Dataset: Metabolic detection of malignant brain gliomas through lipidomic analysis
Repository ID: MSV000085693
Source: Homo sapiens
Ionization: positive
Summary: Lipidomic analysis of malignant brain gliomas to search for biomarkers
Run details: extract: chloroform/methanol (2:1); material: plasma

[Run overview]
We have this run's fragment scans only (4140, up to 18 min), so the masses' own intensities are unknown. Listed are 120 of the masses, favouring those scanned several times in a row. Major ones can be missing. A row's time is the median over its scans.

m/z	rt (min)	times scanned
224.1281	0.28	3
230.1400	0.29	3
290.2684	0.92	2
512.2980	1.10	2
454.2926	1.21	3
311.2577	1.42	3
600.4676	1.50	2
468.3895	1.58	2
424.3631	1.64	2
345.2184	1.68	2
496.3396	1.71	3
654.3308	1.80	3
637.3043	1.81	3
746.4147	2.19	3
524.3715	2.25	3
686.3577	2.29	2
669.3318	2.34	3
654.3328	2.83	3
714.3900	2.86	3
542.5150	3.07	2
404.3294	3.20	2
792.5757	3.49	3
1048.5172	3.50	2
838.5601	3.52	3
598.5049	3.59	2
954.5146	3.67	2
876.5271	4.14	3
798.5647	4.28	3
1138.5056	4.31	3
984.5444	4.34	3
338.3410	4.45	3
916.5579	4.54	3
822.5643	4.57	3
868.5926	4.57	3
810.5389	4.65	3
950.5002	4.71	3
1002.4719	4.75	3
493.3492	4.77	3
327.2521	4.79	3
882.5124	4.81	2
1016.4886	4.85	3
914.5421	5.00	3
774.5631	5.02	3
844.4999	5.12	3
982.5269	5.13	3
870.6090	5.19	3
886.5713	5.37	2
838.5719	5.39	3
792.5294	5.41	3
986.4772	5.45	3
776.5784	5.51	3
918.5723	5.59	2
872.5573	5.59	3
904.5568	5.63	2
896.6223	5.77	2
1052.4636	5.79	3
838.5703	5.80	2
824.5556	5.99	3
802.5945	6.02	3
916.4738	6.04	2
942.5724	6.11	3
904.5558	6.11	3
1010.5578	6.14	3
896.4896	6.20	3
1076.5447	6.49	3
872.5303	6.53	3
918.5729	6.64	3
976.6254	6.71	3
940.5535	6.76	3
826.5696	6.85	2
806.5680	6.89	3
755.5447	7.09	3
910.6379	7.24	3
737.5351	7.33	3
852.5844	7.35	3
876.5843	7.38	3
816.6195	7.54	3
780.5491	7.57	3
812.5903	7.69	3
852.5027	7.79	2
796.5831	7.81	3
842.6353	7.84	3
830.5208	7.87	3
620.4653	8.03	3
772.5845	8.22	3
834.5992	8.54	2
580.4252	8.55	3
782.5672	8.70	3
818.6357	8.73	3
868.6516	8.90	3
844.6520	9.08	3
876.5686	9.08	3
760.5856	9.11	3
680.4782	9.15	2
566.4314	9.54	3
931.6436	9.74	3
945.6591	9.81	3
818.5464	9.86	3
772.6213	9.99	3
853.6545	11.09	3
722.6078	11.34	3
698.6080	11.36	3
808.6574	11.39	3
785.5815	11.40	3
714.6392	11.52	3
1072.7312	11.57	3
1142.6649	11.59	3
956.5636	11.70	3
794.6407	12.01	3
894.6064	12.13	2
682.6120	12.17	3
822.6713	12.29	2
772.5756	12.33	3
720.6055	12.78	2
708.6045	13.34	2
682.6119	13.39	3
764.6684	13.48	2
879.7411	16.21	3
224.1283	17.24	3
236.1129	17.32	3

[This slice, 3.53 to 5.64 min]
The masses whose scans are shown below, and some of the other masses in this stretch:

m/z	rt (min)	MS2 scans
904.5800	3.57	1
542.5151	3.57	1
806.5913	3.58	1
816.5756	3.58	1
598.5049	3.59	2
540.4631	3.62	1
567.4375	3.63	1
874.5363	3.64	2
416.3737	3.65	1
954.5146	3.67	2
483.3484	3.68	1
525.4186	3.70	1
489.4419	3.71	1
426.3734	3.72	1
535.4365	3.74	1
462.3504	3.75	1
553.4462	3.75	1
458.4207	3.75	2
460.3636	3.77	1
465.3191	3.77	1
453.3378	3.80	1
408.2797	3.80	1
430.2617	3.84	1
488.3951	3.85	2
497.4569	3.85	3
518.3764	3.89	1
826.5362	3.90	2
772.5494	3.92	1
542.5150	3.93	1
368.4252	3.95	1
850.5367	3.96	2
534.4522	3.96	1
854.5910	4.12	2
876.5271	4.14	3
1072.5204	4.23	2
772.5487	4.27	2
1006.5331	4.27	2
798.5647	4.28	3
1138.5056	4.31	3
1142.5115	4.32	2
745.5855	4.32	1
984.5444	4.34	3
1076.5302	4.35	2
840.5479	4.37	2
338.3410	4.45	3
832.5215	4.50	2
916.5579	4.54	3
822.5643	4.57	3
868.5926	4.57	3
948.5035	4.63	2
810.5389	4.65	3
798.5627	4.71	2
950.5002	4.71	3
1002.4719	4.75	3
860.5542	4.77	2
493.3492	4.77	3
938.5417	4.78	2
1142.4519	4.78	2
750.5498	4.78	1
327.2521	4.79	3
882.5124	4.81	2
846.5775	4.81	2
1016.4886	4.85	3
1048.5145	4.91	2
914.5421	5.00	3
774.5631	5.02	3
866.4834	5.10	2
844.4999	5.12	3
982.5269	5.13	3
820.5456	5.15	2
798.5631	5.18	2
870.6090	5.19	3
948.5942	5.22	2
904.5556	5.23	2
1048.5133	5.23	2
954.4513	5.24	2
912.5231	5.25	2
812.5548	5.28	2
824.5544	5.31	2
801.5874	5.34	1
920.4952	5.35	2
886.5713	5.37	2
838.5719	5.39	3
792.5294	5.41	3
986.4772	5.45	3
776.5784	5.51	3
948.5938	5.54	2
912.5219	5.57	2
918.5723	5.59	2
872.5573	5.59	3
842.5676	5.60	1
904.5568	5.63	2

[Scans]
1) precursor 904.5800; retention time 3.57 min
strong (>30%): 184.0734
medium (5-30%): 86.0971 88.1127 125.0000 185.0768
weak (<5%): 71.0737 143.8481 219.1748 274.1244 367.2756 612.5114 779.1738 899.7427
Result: By mass alone: 88.1127 C5H14N+, 86.0971 C5H12N+.

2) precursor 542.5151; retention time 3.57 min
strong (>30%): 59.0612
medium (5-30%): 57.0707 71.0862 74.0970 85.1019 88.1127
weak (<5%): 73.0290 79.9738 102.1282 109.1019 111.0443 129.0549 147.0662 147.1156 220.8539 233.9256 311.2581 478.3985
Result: By mass alone: 88.1127 C5H14N+, 85.1019 C6H13+, 74.0970 C4H12N+, 71.0862 C5H11+, 59.0612 C2H7N2+, 57.0707 C4H9+.

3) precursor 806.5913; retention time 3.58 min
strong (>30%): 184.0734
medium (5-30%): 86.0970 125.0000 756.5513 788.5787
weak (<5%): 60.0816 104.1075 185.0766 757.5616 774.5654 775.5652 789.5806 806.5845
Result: Tentatively the lipid PC 35:1;O2 (C43H84NO10P, [M+H]+).
Fragment ions:
m/z 806.5845 C43H85NO10P+ precursor
m/z 788.5787 C43H83NO9P+ (H2O lost)
m/z 756.5513 C42H79NO8P+
m/z 125.0000 C2H6O4P+
m/z 86.0970 C5H12N+

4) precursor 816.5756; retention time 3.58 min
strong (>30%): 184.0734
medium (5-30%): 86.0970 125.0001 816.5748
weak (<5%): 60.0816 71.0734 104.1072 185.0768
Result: Best ion formula, uncertain: C44H83NO10P+. Likely class: Glycerophospholipids.
Fragment ions:
m/z 816.5748 C44H83NO10P+ precursor
m/z 125.0001 C2H6O4P+
m/z 86.0970 C5H12N+

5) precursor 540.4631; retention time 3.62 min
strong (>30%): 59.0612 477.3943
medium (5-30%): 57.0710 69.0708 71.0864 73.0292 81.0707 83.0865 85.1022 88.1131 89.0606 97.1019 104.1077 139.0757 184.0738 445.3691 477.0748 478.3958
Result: Best ion formula, uncertain: C32H62NO5+. This ion alone may not settle the call.
Fragment ions:
m/z 477.3943 C30H53O4+
m/z 445.3691 C29H49O3+
m/z 139.0757 C8H11O2+
m/z 104.1077 C5H14NO+
m/z 97.1019 C7H13+
m/z 88.1131 C5H14N+
m/z 85.1022 C6H13+
m/z 83.0865 C6H11+
m/z 81.0707 C6H9+
m/z 73.0292 C3H5O2+
m/z 71.0864 C5H11+
m/z 69.0708 C5H9+
m/z 57.0710 C4H9+

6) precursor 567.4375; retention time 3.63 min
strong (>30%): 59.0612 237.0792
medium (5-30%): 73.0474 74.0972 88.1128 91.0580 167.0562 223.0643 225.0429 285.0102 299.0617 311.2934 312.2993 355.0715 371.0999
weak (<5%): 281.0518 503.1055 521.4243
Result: By mass alone: 88.1128 C5H14N+, 74.0972 C4H12N+, 59.0612 C2H7N2+.

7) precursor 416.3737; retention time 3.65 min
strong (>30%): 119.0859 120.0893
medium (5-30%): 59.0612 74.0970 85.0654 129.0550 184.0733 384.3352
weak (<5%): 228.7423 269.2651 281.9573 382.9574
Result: By mass alone: 119.0859 C9H11+, 74.0970 C4H12N+, 59.0612 C2H7N2+.

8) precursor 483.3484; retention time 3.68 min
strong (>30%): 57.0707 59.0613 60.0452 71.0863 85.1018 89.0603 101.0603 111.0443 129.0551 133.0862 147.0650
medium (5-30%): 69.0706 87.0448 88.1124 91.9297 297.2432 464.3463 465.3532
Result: By mass alone: 89.0603 C4H9O2+, 88.1124 C5H14N+, 87.0448 C4H7O2+, 85.1018 C6H13+, 71.0863 C5H11+, 69.0706 C5H9+, 60.0452 C2H6NO+, 59.0613 C2H7N2+, 57.0707 C4H9+. Often a marker: 89.0603 (polyethylene glycol unit); isomers are possible.

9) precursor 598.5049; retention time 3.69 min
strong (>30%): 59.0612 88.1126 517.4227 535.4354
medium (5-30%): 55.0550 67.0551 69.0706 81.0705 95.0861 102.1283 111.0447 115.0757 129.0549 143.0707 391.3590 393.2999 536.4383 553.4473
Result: Best ion formula, uncertain: C35H68NO6+.
Fragment ions:
m/z 553.4473 C33H61O6+ (C2H7N lost)
m/z 535.4354 C33H59O5+
m/z 391.3590 C26H47O2+
m/z 143.0707 C7H11O3+
m/z 129.0549 C6H9O3+
m/z 115.0757 C6H11O2+
m/z 111.0447 C6H7O2+
m/z 95.0861 C7H11+
m/z 81.0705 C6H9+
m/z 69.0706 C5H9+
m/z 67.0551 C5H7+
m/z 55.0550 C4H7+

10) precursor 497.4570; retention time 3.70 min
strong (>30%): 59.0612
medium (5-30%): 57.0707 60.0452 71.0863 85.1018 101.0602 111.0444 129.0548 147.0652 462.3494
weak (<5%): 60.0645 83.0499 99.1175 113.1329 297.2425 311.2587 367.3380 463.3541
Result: Ion formula C31H61O4+; adduct and structure open. Some main peaks are unassigned, so the spectrum may be mixed.

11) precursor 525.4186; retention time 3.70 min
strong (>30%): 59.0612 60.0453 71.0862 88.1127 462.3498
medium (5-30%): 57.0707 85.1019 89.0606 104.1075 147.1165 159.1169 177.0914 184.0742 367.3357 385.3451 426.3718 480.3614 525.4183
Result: Losses from the precursor: C2H7N to 480.3614. By mass alone: 159.1169 C12H15+, 104.1075 C5H14NO+, 89.0606 C4H9O2+, 88.1127 C5H14N+, 85.1019 C6H13+, 71.0862 C5H11+, 60.0453 C2H6NO+, 59.0612 C2H7N2+, 57.0707 C4H9+. Often a marker: 104.1075 (choline); isomers are possible.

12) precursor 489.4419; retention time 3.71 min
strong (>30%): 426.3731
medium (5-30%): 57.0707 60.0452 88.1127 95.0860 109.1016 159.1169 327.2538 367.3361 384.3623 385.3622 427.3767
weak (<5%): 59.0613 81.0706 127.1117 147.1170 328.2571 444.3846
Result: By mass alone: 159.1169 C12H15+, 109.1016 C8H13+, 95.0860 C7H11+, 88.1127 C5H14N+, 60.0452 C2H6NO+, 57.0707 C4H9+. Candidate ion formulas, none certain: C31H57N2O2+, score 0.38.

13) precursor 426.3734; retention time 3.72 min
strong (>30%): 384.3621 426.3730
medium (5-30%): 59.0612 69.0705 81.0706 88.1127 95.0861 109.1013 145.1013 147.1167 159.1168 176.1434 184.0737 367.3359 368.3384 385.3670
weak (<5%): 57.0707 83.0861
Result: Best ion formula, uncertain: C29H48NO+. Likely class: Steroids and steroid derivatives.
Fragment ions:
m/z 426.3730 C29H48NO+ precursor
m/z 384.3621 C27H46N+ (C2H2O lost)
m/z 367.3359 C27H43+ (C2H5NO lost)
m/z 176.1434 C12H18N+
m/z 159.1168 C12H15+
m/z 147.1167 C11H15+
m/z 145.1013 C11H13+
m/z 109.1013 C8H13+
m/z 95.0861 C7H11+
m/z 88.1127 C5H14N+
m/z 83.0861 C6H11+
m/z 81.0706 C6H9+
m/z 69.0705 C5H9+
m/z 57.0707 C4H9+
Structure candidates, most likely first:
CC(=O)NC1CCC2(C)C(=CC=C3C2CCC2(C)C3CCC2C(C)CCCC(C)C)C1 as [M+H]+, p=7%
CC(=O)NC1CC2C3CCC(C(C)CCCC(C)C)C3(C)CCC2C2(C)CCC(O)CC12O as [M+H-2H2O]+, p=4%
other, p=89%

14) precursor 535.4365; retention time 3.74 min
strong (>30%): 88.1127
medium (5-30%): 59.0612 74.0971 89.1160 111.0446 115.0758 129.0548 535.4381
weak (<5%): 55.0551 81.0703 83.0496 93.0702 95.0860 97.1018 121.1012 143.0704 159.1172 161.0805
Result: By mass alone: 88.1127 C5H14N+, 74.0971 C4H12N+, 59.0612 C2H7N2+.

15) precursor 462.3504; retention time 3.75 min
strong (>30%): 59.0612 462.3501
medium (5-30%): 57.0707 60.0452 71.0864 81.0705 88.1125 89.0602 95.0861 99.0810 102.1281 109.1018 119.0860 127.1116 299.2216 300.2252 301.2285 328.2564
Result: By mass alone: 119.0860 C9H11+, 109.1018 C8H13+, 102.1281 C6H16N+, 95.0861 C7H11+, 89.0602 C4H9O2+, 88.1125 C5H14N+, 81.0705 C6H9+, 71.0864 C5H11+, 60.0452 C2H6NO+, 59.0612 C2H7N2+, 57.0707 C4H9+.

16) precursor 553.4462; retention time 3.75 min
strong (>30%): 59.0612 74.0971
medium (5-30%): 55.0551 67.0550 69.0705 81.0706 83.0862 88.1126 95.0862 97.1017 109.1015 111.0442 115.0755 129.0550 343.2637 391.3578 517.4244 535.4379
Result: Losses from the precursor: H2O to 535.4379, 2 H2O to 517.4244. By mass alone: 109.1015 C8H13+, 97.1017 C7H13+, 95.0862 C7H11+, 88.1126 C5H14N+, 83.0862 C6H11+, 81.0706 C6H9+, 74.0971 C4H12N+, 69.0705 C5H9+, 67.0550 C5H7+, 59.0612 C2H7N2+, 55.0551 C4H7+. Candidate ion formulas, none certain: C34H57N4O2+, score 0.42.

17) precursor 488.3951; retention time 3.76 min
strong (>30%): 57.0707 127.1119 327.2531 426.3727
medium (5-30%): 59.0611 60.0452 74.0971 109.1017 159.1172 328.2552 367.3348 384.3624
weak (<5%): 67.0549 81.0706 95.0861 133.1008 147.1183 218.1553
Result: Best ion formula, uncertain: C27H54NO6+.
Fragment ions:
m/z 327.2531 C19H35O4+
m/z 159.1172 C12H15+
m/z 127.1119 C8H15O+
m/z 109.1017 C8H13+
m/z 95.0861 C7H11+
m/z 67.0549 C5H7+
m/z 57.0707 C4H9+

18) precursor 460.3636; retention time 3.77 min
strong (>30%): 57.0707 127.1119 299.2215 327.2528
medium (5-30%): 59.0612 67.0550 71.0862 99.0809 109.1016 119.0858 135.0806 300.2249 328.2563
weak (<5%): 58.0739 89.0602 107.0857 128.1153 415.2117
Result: Best ion formula, uncertain: C25H50NO6+.
Fragment ions:
m/z 327.2528 C19H35O4+
m/z 299.2215 C17H31O4+
m/z 135.0806 C9H11O+
m/z 127.1119 C8H15O+
m/z 119.0858 C9H11+
m/z 109.1016 C8H13+
m/z 99.0809 C6H11O+
m/z 71.0862 C5H11+
m/z 67.0550 C5H7+
m/z 57.0707 C4H9+

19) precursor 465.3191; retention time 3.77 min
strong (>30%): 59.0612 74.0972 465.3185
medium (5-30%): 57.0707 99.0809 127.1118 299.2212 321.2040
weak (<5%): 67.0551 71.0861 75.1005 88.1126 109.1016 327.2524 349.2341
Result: Best ion formula, uncertain: C25H46NaO6+. Some main peaks are unassigned, so the spectrum may be mixed.

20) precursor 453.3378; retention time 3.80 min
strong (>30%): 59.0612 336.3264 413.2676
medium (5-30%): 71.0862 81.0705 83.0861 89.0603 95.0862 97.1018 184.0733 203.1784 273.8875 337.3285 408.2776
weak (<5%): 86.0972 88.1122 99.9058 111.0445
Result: By mass alone: 97.1018 C7H13+, 95.0862 C7H11+, 89.0603 C4H9O2+, 83.0861 C6H11+, 81.0705 C6H9+, 71.0862 C5H11+, 59.0612 C2H7N2+.

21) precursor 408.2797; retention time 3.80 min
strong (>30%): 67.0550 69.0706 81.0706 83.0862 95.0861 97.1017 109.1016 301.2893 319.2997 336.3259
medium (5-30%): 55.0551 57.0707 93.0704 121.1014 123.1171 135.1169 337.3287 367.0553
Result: By mass alone: 135.1169 C10H15+, 123.1171 C9H15+, 121.1014 C9H13+, 109.1016 C8H13+, 97.1017 C7H13+, 95.0861 C7H11+, 93.0704 C7H9+, 83.0862 C6H11+, 81.0706 C6H9+, 69.0706 C5H9+, 67.0550 C5H7+, 57.0707 C4H9+, 55.0551 C4H7+.

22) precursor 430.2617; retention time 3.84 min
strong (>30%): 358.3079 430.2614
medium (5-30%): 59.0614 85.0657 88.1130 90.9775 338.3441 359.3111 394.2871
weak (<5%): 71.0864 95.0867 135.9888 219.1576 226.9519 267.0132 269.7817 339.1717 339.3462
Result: Losses from the precursor: HCl to 394.2871. By mass alone: 88.1130 C5H14N+, 85.0657 C5H9O+, 59.0614 C2H7N2+.

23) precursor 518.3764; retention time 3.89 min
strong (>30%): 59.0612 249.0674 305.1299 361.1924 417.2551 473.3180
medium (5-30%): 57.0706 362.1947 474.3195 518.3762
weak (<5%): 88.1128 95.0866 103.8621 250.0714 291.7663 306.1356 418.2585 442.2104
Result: Losses from the precursor: C2H7N to 473.3180. By mass alone: 59.0612 C2H7N2+, 57.0706 C4H9+.

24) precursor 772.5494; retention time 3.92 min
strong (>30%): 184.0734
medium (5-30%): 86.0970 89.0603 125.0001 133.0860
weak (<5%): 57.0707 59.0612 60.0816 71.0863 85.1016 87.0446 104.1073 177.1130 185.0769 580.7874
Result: Probably PC 34:3;O, C42H78NO9P, as [M+H]+.
Fragment ions:
m/z 125.0001 C2H6O4P+
m/z 86.0970 C5H12N+

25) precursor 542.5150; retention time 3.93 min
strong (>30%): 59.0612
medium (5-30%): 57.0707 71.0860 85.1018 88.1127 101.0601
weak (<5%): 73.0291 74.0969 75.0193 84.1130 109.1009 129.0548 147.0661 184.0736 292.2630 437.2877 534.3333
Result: By mass alone: 88.1127 C5H14N+, 85.1018 C6H13+, 71.0860 C5H11+, 59.0612 C2H7N2+, 57.0707 C4H9+.

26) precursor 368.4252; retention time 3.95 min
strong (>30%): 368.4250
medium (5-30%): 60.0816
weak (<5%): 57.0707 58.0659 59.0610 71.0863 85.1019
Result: [M]+ of C25H54N; probably docosyl(trimethyl)azanium, CCCCCCCCCCCCCCCCCCCCCC[N+](C)(C)C or a near isomer.
Fragment ions:
m/z 368.4250 C25H54N+ precursor
m/z 85.1019 C6H13+
m/z 71.0863 C5H11+
m/z 60.0816 C3H10N+
m/z 58.0659 C3H8N+
m/z 57.0707 C4H9+

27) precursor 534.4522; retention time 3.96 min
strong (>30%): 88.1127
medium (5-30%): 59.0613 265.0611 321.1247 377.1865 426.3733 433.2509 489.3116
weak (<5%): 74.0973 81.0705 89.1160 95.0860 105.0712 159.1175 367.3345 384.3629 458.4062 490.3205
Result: By mass alone: 88.1127 C5H14N+, 59.0613 C2H7N2+.

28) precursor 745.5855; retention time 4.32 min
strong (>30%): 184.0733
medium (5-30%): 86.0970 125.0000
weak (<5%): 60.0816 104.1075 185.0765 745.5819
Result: Ion C41H82N2O7P+, likely [M+H]+ of C41H81N2O7P; structure open.
Fragment ions:
m/z 745.5819 C41H82N2O7P+ precursor
m/z 125.0000 C2H6O4P+
m/z 86.0970 C5H12N+

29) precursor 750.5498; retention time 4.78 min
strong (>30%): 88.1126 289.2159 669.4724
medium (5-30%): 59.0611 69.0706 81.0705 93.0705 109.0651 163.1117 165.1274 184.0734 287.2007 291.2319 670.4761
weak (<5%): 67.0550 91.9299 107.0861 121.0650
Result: By mass alone: 93.0705 C7H9+, 88.1126 C5H14N+, 81.0705 C6H9+, 69.0706 C5H9+, 59.0611 C2H7N2+.

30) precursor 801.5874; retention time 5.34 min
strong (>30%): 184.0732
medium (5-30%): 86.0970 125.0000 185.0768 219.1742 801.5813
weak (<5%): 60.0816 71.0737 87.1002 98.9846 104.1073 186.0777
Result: Best ion formula, uncertain: C44H83NO9P+. What was isolated is the M+1 isotope of that ion.

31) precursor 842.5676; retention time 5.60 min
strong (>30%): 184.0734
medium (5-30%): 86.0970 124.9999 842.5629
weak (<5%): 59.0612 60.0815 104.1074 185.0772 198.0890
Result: Formula only (level 4): ion C49H81NO8P+; adduct uncertain.
Fragment ions:
m/z 842.5629 C49H81NO8P+ precursor
m/z 124.9999 C2H6O4P+
m/z 86.0970 C5H12N+
m/z 60.0815 C3H10N+

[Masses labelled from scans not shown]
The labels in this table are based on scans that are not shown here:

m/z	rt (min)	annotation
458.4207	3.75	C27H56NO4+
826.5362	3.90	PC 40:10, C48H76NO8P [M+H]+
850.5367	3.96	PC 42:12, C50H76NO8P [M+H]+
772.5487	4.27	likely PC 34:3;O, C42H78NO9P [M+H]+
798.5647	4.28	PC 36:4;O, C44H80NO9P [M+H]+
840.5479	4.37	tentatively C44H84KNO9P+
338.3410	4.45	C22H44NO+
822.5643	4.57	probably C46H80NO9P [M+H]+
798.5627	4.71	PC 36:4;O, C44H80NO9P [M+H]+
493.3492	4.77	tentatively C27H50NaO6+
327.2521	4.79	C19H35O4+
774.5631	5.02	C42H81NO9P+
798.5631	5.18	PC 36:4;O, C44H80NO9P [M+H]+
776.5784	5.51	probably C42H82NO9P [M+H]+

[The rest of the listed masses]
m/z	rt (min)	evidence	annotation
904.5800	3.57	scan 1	unknown
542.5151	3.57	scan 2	unknown
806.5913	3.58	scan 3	tentatively PC 35:1;O2, C43H84NO10P [M+H]+
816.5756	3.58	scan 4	tentatively C44H83NO10P+
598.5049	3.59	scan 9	tentatively C35H68NO6+
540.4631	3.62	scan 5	tentatively C32H62NO5+
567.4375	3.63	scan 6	unknown
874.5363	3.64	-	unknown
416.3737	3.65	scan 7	unknown
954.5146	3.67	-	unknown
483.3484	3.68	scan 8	unknown
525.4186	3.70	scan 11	unknown
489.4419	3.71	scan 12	unknown
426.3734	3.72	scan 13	tentatively C29H48NO+
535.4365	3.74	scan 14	unknown
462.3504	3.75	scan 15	unknown
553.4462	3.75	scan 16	unknown
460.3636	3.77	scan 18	tentatively C25H50NO6+
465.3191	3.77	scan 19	tentatively C25H46NaO6+ (the spectrum may be mixed)
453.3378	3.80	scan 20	unknown
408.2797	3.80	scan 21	unknown
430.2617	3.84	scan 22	unknown
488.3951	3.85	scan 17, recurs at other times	tentatively C27H54NO6+ (perhaps background, or a peak's tail)
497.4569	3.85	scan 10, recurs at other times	probably C31H61O4+ (the spectrum may be mixed) (perhaps background, or a peak's tail)
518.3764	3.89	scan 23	unknown
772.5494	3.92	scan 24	likely PC 34:3;O, C42H78NO9P [M+H]+
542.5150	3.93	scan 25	unknown
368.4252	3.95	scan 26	likely docosyl(trimethyl)azanium or an isomer, C25H54N [M]+, usually a lab contaminant
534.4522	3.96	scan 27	unknown
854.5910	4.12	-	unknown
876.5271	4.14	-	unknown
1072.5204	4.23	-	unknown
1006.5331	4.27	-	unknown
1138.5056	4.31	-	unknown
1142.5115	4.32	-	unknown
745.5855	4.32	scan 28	probably C41H81N2O7P [M+H]+
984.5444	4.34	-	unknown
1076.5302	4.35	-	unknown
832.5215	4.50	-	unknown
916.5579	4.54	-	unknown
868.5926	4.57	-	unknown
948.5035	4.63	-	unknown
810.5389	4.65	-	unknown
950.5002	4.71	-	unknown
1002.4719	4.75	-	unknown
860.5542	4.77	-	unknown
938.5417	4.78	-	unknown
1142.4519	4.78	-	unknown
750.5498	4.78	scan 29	unknown
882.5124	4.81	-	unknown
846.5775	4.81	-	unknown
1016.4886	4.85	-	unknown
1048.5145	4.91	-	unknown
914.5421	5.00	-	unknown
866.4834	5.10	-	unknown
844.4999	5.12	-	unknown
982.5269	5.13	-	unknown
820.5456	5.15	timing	probably [M+Na]+ of the molecule that gives 798.5631 (PC 36:4;O)
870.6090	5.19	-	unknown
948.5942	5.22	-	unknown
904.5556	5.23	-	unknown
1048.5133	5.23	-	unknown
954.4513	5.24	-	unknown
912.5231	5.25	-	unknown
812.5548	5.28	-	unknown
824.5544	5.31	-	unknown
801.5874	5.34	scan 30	perhaps an isotope peak of C44H83NO9P+
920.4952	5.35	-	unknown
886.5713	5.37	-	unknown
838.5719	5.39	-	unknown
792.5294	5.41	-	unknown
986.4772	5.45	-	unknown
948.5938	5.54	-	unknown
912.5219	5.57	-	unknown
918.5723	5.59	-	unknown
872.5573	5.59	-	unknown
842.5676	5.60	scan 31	C49H81NO8P+
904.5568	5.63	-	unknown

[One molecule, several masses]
- At 5.18 min, 2 masses probably come from one molecule, PC 36:4;O (C44H80NO9P): 798.5631 [M+H]+ and 820.5456 [M+Na]+.